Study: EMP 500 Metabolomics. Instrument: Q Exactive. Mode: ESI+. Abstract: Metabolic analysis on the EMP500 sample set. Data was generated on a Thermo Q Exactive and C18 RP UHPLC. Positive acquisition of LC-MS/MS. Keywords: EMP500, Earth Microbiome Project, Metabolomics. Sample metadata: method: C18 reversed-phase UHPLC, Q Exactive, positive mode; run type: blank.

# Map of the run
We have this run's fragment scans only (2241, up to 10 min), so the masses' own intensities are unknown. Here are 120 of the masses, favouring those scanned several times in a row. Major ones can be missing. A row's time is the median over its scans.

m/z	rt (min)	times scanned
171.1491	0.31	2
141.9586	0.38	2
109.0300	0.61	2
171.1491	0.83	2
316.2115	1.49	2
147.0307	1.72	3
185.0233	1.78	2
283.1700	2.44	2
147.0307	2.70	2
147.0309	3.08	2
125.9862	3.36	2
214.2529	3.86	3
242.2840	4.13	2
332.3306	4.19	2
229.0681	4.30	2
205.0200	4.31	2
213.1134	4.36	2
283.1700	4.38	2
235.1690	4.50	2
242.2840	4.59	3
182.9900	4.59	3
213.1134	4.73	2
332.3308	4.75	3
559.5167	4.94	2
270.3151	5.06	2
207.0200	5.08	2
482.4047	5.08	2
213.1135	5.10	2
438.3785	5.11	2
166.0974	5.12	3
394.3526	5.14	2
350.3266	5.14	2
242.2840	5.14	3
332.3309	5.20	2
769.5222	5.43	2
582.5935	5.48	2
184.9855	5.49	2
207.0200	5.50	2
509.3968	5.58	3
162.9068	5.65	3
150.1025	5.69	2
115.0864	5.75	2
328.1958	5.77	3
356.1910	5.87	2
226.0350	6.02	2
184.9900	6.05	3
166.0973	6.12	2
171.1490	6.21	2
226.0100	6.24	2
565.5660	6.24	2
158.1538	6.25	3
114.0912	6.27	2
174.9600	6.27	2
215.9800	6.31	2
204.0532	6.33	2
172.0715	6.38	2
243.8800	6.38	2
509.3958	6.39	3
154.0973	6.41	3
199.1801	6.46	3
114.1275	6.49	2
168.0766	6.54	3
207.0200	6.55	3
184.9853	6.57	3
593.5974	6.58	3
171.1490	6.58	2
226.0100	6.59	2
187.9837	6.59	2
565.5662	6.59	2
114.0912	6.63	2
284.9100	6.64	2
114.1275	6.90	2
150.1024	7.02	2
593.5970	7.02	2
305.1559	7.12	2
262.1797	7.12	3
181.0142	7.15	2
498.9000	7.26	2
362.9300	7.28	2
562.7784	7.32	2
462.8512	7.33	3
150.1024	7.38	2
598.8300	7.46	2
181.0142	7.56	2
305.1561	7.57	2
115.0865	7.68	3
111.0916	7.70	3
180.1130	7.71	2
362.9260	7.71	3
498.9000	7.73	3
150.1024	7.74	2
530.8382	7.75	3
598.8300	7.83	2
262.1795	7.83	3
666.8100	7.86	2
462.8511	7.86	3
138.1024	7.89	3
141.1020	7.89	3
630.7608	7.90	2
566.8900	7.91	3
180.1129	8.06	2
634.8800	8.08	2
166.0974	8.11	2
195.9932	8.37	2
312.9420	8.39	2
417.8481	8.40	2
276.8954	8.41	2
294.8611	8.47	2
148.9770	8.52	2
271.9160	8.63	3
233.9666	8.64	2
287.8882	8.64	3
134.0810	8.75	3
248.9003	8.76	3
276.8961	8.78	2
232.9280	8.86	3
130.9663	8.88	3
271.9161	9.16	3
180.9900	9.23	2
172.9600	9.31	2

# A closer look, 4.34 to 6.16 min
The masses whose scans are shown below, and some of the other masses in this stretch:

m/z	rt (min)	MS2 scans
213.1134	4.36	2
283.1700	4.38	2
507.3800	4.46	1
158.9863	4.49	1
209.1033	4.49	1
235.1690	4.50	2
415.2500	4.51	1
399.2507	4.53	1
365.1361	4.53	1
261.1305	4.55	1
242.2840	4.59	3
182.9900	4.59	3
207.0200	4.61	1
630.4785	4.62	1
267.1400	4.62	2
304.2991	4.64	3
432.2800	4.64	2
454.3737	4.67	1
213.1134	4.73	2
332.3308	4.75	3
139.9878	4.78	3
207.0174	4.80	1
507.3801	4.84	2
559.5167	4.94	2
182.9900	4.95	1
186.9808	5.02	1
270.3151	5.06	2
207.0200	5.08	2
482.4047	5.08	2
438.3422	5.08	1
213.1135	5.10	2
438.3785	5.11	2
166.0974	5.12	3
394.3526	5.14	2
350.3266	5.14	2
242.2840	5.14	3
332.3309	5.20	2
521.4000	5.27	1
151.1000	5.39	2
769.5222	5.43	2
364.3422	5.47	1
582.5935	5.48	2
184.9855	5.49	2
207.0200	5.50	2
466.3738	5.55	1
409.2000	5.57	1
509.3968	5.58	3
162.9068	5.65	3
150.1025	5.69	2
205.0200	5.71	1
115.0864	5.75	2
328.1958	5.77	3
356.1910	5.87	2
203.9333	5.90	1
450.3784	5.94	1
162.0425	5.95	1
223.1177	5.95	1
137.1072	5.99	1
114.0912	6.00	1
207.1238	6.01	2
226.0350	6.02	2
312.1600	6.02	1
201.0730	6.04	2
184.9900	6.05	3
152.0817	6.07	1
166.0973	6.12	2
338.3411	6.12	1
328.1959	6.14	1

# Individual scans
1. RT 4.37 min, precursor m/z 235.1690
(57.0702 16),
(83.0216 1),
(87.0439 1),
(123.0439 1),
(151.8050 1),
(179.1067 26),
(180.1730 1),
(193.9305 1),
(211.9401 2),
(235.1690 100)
Likely 3,5-Ditert-butyl-4-hydroxybenzaldehyde, CC(C)(C)c1cc(C=O)cc(C(C)(C)C)c1O (C15H22O2, [M+H]+).
Peak formulas, by exact mass: 57.0702: C4H9+ from *C(C)(C)C; 87.0439: C4H7O2+; 123.0439: C7H7O2+; 179.1067: C11H15O2+ from *c1cc(C=O)cc(C(C)(C)C)c1O; 235.1690: precursor
Ranked candidates for C15H22O2 [M+H]+: 3,5-Ditert-butyl-4-hydroxybenzaldehyde, CC(C)(C)c1cc(C=O)cc(C(C)(C)C)c1O 0.87; 3,5-Di-tert-butylsalicylaldehyde, CC(C)(C)c1cc(C=O)c(O)c(C(C)(C)C)c1 0.06; not listed 0.07

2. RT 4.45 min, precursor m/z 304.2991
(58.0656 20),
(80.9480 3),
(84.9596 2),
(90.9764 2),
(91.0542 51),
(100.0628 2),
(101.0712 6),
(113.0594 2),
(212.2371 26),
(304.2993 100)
Likely Benzododecinium, CCCCCCCCCCCC[N+](C)(C)Cc1ccccc1 or a close isomer (C21H38N, [M]+). Likely class: Benzene and substituted derivatives.
Peak formulas, by exact mass: 58.0656: C3H8N+; 91.0542: C7H7+; 212.2371: C14H30N+; 304.2993: precursor

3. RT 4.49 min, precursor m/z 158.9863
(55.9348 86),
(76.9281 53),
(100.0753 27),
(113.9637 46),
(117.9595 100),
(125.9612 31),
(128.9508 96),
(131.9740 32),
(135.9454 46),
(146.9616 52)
Reads as inorganic or metal-containing ion.

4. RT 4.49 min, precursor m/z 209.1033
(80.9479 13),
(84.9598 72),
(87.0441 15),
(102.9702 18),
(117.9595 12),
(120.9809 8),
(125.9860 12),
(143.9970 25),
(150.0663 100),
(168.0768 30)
Best ion formula, uncertain: C9H13N4O2+. Another ion of the same compound would help confirm this. Much of the strong signal is not assigned to this ion.

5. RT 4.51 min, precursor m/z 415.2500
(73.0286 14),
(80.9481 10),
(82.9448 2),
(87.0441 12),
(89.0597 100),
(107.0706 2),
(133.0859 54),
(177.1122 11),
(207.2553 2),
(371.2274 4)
Fragments with one fitting formula: 133.0859 C6H13O3+, 89.0597 C4H9O2+, 87.0441 C4H7O2+, 73.0286 C3H5O2+. Commonly read as 133.0859 (polyethylene glycol unit), 89.0597 (polyethylene glycol unit), though other structures fit. Ranked ion formulas (unconfirmed): C22H39O5S+, score 0.40.

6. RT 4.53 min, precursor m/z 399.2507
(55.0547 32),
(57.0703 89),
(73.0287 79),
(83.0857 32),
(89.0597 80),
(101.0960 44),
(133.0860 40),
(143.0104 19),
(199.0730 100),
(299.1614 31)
[M+H]+ of C18H39O7P; best candidate, uncertain: Tri(butoxyethyl)phosphate, CCCCOCCOP(=O)(OCCOCCCC)OCCOCCCC. A better scan would help confirm this.
Peak formulas, by exact mass: 55.0547: C4H7+; 57.0703: C4H9+; 73.0287: C3H5O2+; 83.0857: C6H11+; 89.0597: C4H9O2+; 101.0960: C6H13O+; 133.0860: C6H13O3+; 143.0104: C2H8O5P+; 199.0730: C6H16O5P+; 299.1614: C12H28O6P+
Ranked candidates for C18H39O7P [M+H]+: Tri(butoxyethyl)phosphate, CCCCOCCOP(=O)(OCCOCCCC)OCCOCCCC 0.60; tris[2-(2-methylpropoxy)ethyl] phosphate, CC(C)COCCOP(=O)(OCCOCC(C)C)OCCOCC(C)C 0.03; not listed 0.37

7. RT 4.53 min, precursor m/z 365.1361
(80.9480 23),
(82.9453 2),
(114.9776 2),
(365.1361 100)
Best ion formula, uncertain: C20H22NaO5+. A better scan would help confirm this.

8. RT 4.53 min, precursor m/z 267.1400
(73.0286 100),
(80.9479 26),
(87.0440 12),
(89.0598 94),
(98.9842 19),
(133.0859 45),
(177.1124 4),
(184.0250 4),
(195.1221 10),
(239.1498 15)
Fragments with one fitting formula: 89.0598 C4H9O2+, 87.0440 C4H7O2+, 73.0286 C3H5O2+. Commonly read as 89.0598 (polyethylene glycol unit), though other structures fit.

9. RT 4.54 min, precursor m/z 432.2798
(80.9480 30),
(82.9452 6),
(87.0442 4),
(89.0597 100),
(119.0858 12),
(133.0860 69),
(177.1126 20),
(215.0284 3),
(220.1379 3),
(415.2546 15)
Likely Nonaethylene glycol, OCCOCCOCCOCCOCCOCCOCCOCCOCCO (C18H38O10, [M+NH4]+). Likely class: Organooxygen compounds.
Peak formulas, by exact mass: 89.0597: C4H9O2+ from *CCOCCO; 119.0858: C9H11+; 133.0860: C6H13O3+ from *CCOCCOCCO; 177.1126: C8H17O4+ from *CCOCCOCCOCCO; 415.2546: C18H39O10+
Ranked candidates for C18H38O10 [M+NH4]+: Nonaethylene glycol, OCCOCCOCCOCCOCCOCCOCCOCCOCCO 0.85; not listed 0.15

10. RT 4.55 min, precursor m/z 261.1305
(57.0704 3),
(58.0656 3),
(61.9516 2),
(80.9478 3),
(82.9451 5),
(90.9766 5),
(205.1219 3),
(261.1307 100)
Composition C10H22NaO6+; not identified further. Another ion of the same compound would help confirm this.

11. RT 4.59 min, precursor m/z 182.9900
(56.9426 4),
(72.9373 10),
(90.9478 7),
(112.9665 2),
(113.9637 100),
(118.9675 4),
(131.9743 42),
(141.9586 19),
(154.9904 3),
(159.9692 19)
Reads as inorganic or metal-containing ion.

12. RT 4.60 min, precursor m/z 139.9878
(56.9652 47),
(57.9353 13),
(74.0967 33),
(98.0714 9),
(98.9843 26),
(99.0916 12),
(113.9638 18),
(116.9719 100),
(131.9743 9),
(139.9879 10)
Reads as inorganic or metal-containing ion.

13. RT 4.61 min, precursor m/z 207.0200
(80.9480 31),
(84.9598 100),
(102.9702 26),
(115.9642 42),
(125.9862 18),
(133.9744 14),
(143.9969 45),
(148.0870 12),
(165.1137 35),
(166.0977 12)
Reads as calcium adduct ion (CaC8H9NO3+).

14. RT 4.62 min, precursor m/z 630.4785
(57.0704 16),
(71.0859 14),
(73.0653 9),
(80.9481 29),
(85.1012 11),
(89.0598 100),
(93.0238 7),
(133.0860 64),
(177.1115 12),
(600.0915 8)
Tentatively CCCCCCCCCCCOCCOCCOCCOCCOCCOCCOCCOCCOCCOCCO or a related isomer (C31H64O11, [M+NH4]+). Likely class: Organooxygen compounds.
Peak formulas, by exact mass: 57.0704: C4H9+; 71.0859: C5H11+; 73.0653: C4H9O+; 85.1012: C6H13+; 89.0598: C4H9O2+; 133.0860: C6H13O3+; 177.1115: C8H17O4+

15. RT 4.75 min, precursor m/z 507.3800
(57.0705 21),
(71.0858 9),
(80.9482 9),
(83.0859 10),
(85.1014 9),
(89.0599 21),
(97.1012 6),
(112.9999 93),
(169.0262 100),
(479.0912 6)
Ranked ion formulas (unconfirmed): C27H56O6P+, score 0.79. If right, neutral C27H55O6P, [M+H]+. Under C27H56O6P+: fragments: 169.0262 C4H10O5P+, 112.9999 CH6O4P+, 97.1012 C7H13+, 85.1014 C6H13+, 83.0859 C6H11+, 71.0858 C5H11+, 57.0705 C4H9+.

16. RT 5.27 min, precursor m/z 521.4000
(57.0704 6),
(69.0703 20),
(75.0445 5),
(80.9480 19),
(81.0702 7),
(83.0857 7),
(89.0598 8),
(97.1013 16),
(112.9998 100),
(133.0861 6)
Fragments with one fitting formula: 133.0861 C6H13O3+, 97.1013 C7H13+, 89.0598 C4H9O2+, 83.0857 C6H11+, 81.0702 C6H9+, 75.0445 C3H7O2+, 69.0703 C5H9+, 57.0704 C4H9+.

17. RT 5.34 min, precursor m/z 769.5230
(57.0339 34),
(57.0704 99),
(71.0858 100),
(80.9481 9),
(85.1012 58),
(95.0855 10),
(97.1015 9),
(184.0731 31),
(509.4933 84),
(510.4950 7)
Fragments with one fitting formula: 97.1015 C7H13+, 95.0855 C7H11+, 85.1012 C6H13+, 71.0858 C5H11+, 57.0704 C4H9+, 57.0339 C3H5O+.

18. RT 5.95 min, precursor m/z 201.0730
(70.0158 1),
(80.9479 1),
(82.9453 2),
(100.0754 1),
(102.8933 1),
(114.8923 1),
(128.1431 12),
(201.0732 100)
Best ion formula, uncertain: C7H14NaO5+. Another ion of the same compound would help confirm this.

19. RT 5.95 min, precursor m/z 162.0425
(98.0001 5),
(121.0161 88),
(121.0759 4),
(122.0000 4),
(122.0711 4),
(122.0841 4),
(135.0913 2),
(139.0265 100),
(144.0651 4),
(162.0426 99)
Reads as calcium adduct ion (CaC2H10N4O2+).

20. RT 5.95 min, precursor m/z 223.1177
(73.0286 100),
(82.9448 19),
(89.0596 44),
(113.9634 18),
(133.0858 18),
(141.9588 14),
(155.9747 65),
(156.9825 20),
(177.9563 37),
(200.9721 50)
Likely formula C9H18O6 ([M+H]+, ion C9H19O6+). Much of the strong signal is not assigned to this ion.

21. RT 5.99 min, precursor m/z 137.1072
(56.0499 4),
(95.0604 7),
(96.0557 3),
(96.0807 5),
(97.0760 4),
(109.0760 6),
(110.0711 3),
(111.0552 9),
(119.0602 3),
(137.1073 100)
Composition C8H13N2+; not identified further.
Peak formulas, by exact mass: 56.0499: C3H6N+; 95.0604: C5H7N2+; 96.0807: C6H10N+; 97.0760: C5H9N2+; 109.0760: C6H9N2+; 137.1073: precursor

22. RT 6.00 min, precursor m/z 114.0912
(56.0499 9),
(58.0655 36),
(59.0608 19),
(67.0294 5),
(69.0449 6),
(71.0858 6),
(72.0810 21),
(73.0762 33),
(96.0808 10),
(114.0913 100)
Likely formula C6H11NO ([M+H]+, ion C6H12NO+).
Peak formulas, by exact mass: 56.0499: C3H6N+; 58.0655: C3H8N+; 71.0858: C5H11+; 72.0810: C4H10N+; 96.0808: C6H10N+; 114.0913: precursor
Ranked candidates for C6H11NO [M+H]+: Caprolactam, OC1=NCCCCC1 0.22; 3-iminohexan-2-one, CCCC(=N)C(C)=O 0.07; 4-iminohexan-2-one, CCC(=N)CC(C)=O 0.04; not listed 0.67

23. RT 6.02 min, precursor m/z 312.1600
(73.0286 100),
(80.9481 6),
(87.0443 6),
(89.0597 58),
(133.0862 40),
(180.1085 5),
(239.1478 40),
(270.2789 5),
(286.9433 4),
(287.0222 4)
Fragments with one fitting formula: 133.0862 C6H13O3+, 89.0597 C4H9O2+, 87.0443 C4H7O2+, 73.0286 C3H5O2+. Commonly read as 133.0862 (polyethylene glycol unit), 89.0597 (polyethylene glycol unit), though other structures fit.

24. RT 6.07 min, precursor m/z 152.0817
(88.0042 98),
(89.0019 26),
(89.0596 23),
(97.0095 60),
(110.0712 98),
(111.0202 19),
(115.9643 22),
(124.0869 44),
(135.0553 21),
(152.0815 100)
Best ion formula, uncertain: C7H10N3O+.

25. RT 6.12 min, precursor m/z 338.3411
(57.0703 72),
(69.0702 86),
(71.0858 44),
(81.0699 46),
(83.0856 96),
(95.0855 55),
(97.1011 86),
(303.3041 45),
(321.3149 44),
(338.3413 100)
Likely formula C22H43NO ([M+H]+, ion C22H44NO+). Likely class: Fatty Acyls.
Peak formulas, by exact mass: 57.0703: C4H9+; 69.0702: C5H9+; 71.0858: C5H11+; 81.0699: C6H9+; 83.0856: C6H11+; 95.0855: C7H11+; 97.1011: C7H13+; 303.3041: C22H39+; 321.3149: C22H41O+; 338.3413: precursor

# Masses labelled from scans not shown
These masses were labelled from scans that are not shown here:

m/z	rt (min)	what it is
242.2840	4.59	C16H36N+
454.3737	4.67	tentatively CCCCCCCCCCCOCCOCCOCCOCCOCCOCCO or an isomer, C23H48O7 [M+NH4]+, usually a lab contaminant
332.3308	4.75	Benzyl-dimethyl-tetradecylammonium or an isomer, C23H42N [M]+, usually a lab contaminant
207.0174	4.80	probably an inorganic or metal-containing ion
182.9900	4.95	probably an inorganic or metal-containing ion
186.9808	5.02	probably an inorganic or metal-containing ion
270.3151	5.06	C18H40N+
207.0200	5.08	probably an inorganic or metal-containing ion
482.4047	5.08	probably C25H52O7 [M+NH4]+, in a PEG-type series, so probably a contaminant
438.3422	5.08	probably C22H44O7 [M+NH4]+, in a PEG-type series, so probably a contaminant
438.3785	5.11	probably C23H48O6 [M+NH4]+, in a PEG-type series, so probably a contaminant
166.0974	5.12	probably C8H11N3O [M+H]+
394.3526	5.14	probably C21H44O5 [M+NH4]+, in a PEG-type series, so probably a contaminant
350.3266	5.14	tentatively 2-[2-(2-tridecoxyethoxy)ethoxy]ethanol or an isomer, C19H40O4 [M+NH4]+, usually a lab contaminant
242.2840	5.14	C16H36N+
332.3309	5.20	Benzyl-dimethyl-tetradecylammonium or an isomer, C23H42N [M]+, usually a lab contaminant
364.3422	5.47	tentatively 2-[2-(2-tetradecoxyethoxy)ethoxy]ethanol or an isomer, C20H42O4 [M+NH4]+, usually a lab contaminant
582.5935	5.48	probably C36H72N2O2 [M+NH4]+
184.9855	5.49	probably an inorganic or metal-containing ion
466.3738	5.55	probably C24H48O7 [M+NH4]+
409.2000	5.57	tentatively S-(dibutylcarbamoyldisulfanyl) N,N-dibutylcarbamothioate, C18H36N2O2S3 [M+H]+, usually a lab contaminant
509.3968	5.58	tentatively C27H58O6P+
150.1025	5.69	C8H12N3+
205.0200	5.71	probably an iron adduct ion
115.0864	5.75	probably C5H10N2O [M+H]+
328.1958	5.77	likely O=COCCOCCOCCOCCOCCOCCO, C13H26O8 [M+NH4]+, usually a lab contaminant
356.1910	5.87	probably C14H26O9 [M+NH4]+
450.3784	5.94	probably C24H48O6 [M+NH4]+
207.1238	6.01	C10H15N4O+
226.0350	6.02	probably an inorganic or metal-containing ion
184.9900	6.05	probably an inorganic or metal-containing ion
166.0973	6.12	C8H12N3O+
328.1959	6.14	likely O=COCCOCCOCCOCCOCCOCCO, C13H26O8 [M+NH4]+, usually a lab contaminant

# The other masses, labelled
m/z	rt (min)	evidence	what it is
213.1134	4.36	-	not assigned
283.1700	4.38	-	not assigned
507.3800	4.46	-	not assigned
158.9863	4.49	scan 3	probably an inorganic or metal-containing ion
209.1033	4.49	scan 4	tentatively C9H13N4O2+ (the spectrum may be mixed)
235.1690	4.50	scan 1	likely 3,5-Ditert-butyl-4-hydroxybenzaldehyde, C15H22O2 [M+H]+, usually a lab contaminant
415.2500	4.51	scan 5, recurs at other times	not assigned (perhaps background, or a peak's tail)
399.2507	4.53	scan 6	tentatively Tri(butoxyethyl)phosphate, C18H39O7P [M+H]+, usually a lab contaminant
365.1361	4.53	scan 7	tentatively C20H22NaO5+
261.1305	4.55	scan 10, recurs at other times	probably C10H22NaO6+ (perhaps background, or a peak's tail)
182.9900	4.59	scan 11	probably an inorganic or metal-containing ion
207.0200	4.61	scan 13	probably a calcium adduct ion
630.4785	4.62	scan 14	tentatively CCCCCCCCCCCOCCOCCOCCOCCOCCOCCOCCOCCOCCOCCO or an isomer, C31H64O11 [M+NH4]+, usually a lab contaminant
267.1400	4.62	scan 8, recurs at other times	not assigned (perhaps background, or a peak's tail)
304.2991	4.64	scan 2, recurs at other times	likely Benzododecinium or an isomer, C21H38N [M]+, usually a lab contaminant (perhaps background, or a peak's tail)
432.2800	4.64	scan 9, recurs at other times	likely Nonaethylene glycol, C18H38O10 [M+NH4]+, usually a lab contaminant (perhaps background, or a peak's tail)
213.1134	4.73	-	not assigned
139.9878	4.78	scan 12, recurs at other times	probably an inorganic or metal-containing ion (perhaps background, or a peak's tail)
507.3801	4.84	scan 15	not assigned
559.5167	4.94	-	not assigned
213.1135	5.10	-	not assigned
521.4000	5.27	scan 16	not assigned
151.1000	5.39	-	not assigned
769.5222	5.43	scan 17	not assigned
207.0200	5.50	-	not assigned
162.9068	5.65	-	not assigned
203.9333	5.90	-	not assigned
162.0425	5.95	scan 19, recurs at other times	probably a calcium adduct ion (perhaps background, or a peak's tail)
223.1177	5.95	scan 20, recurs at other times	probably C9H18O6 [M+H]+ (the spectrum may be mixed) (perhaps background, or a peak's tail)
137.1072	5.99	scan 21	C8H13N2+
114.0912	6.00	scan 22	probably C6H11NO [M+H]+
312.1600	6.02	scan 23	not assigned
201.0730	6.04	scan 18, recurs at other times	tentatively C7H14NaO5+ (perhaps background, or a peak's tail)
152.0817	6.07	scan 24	tentatively C7H10N3O+
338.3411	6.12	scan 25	probably C22H43NO [M+H]+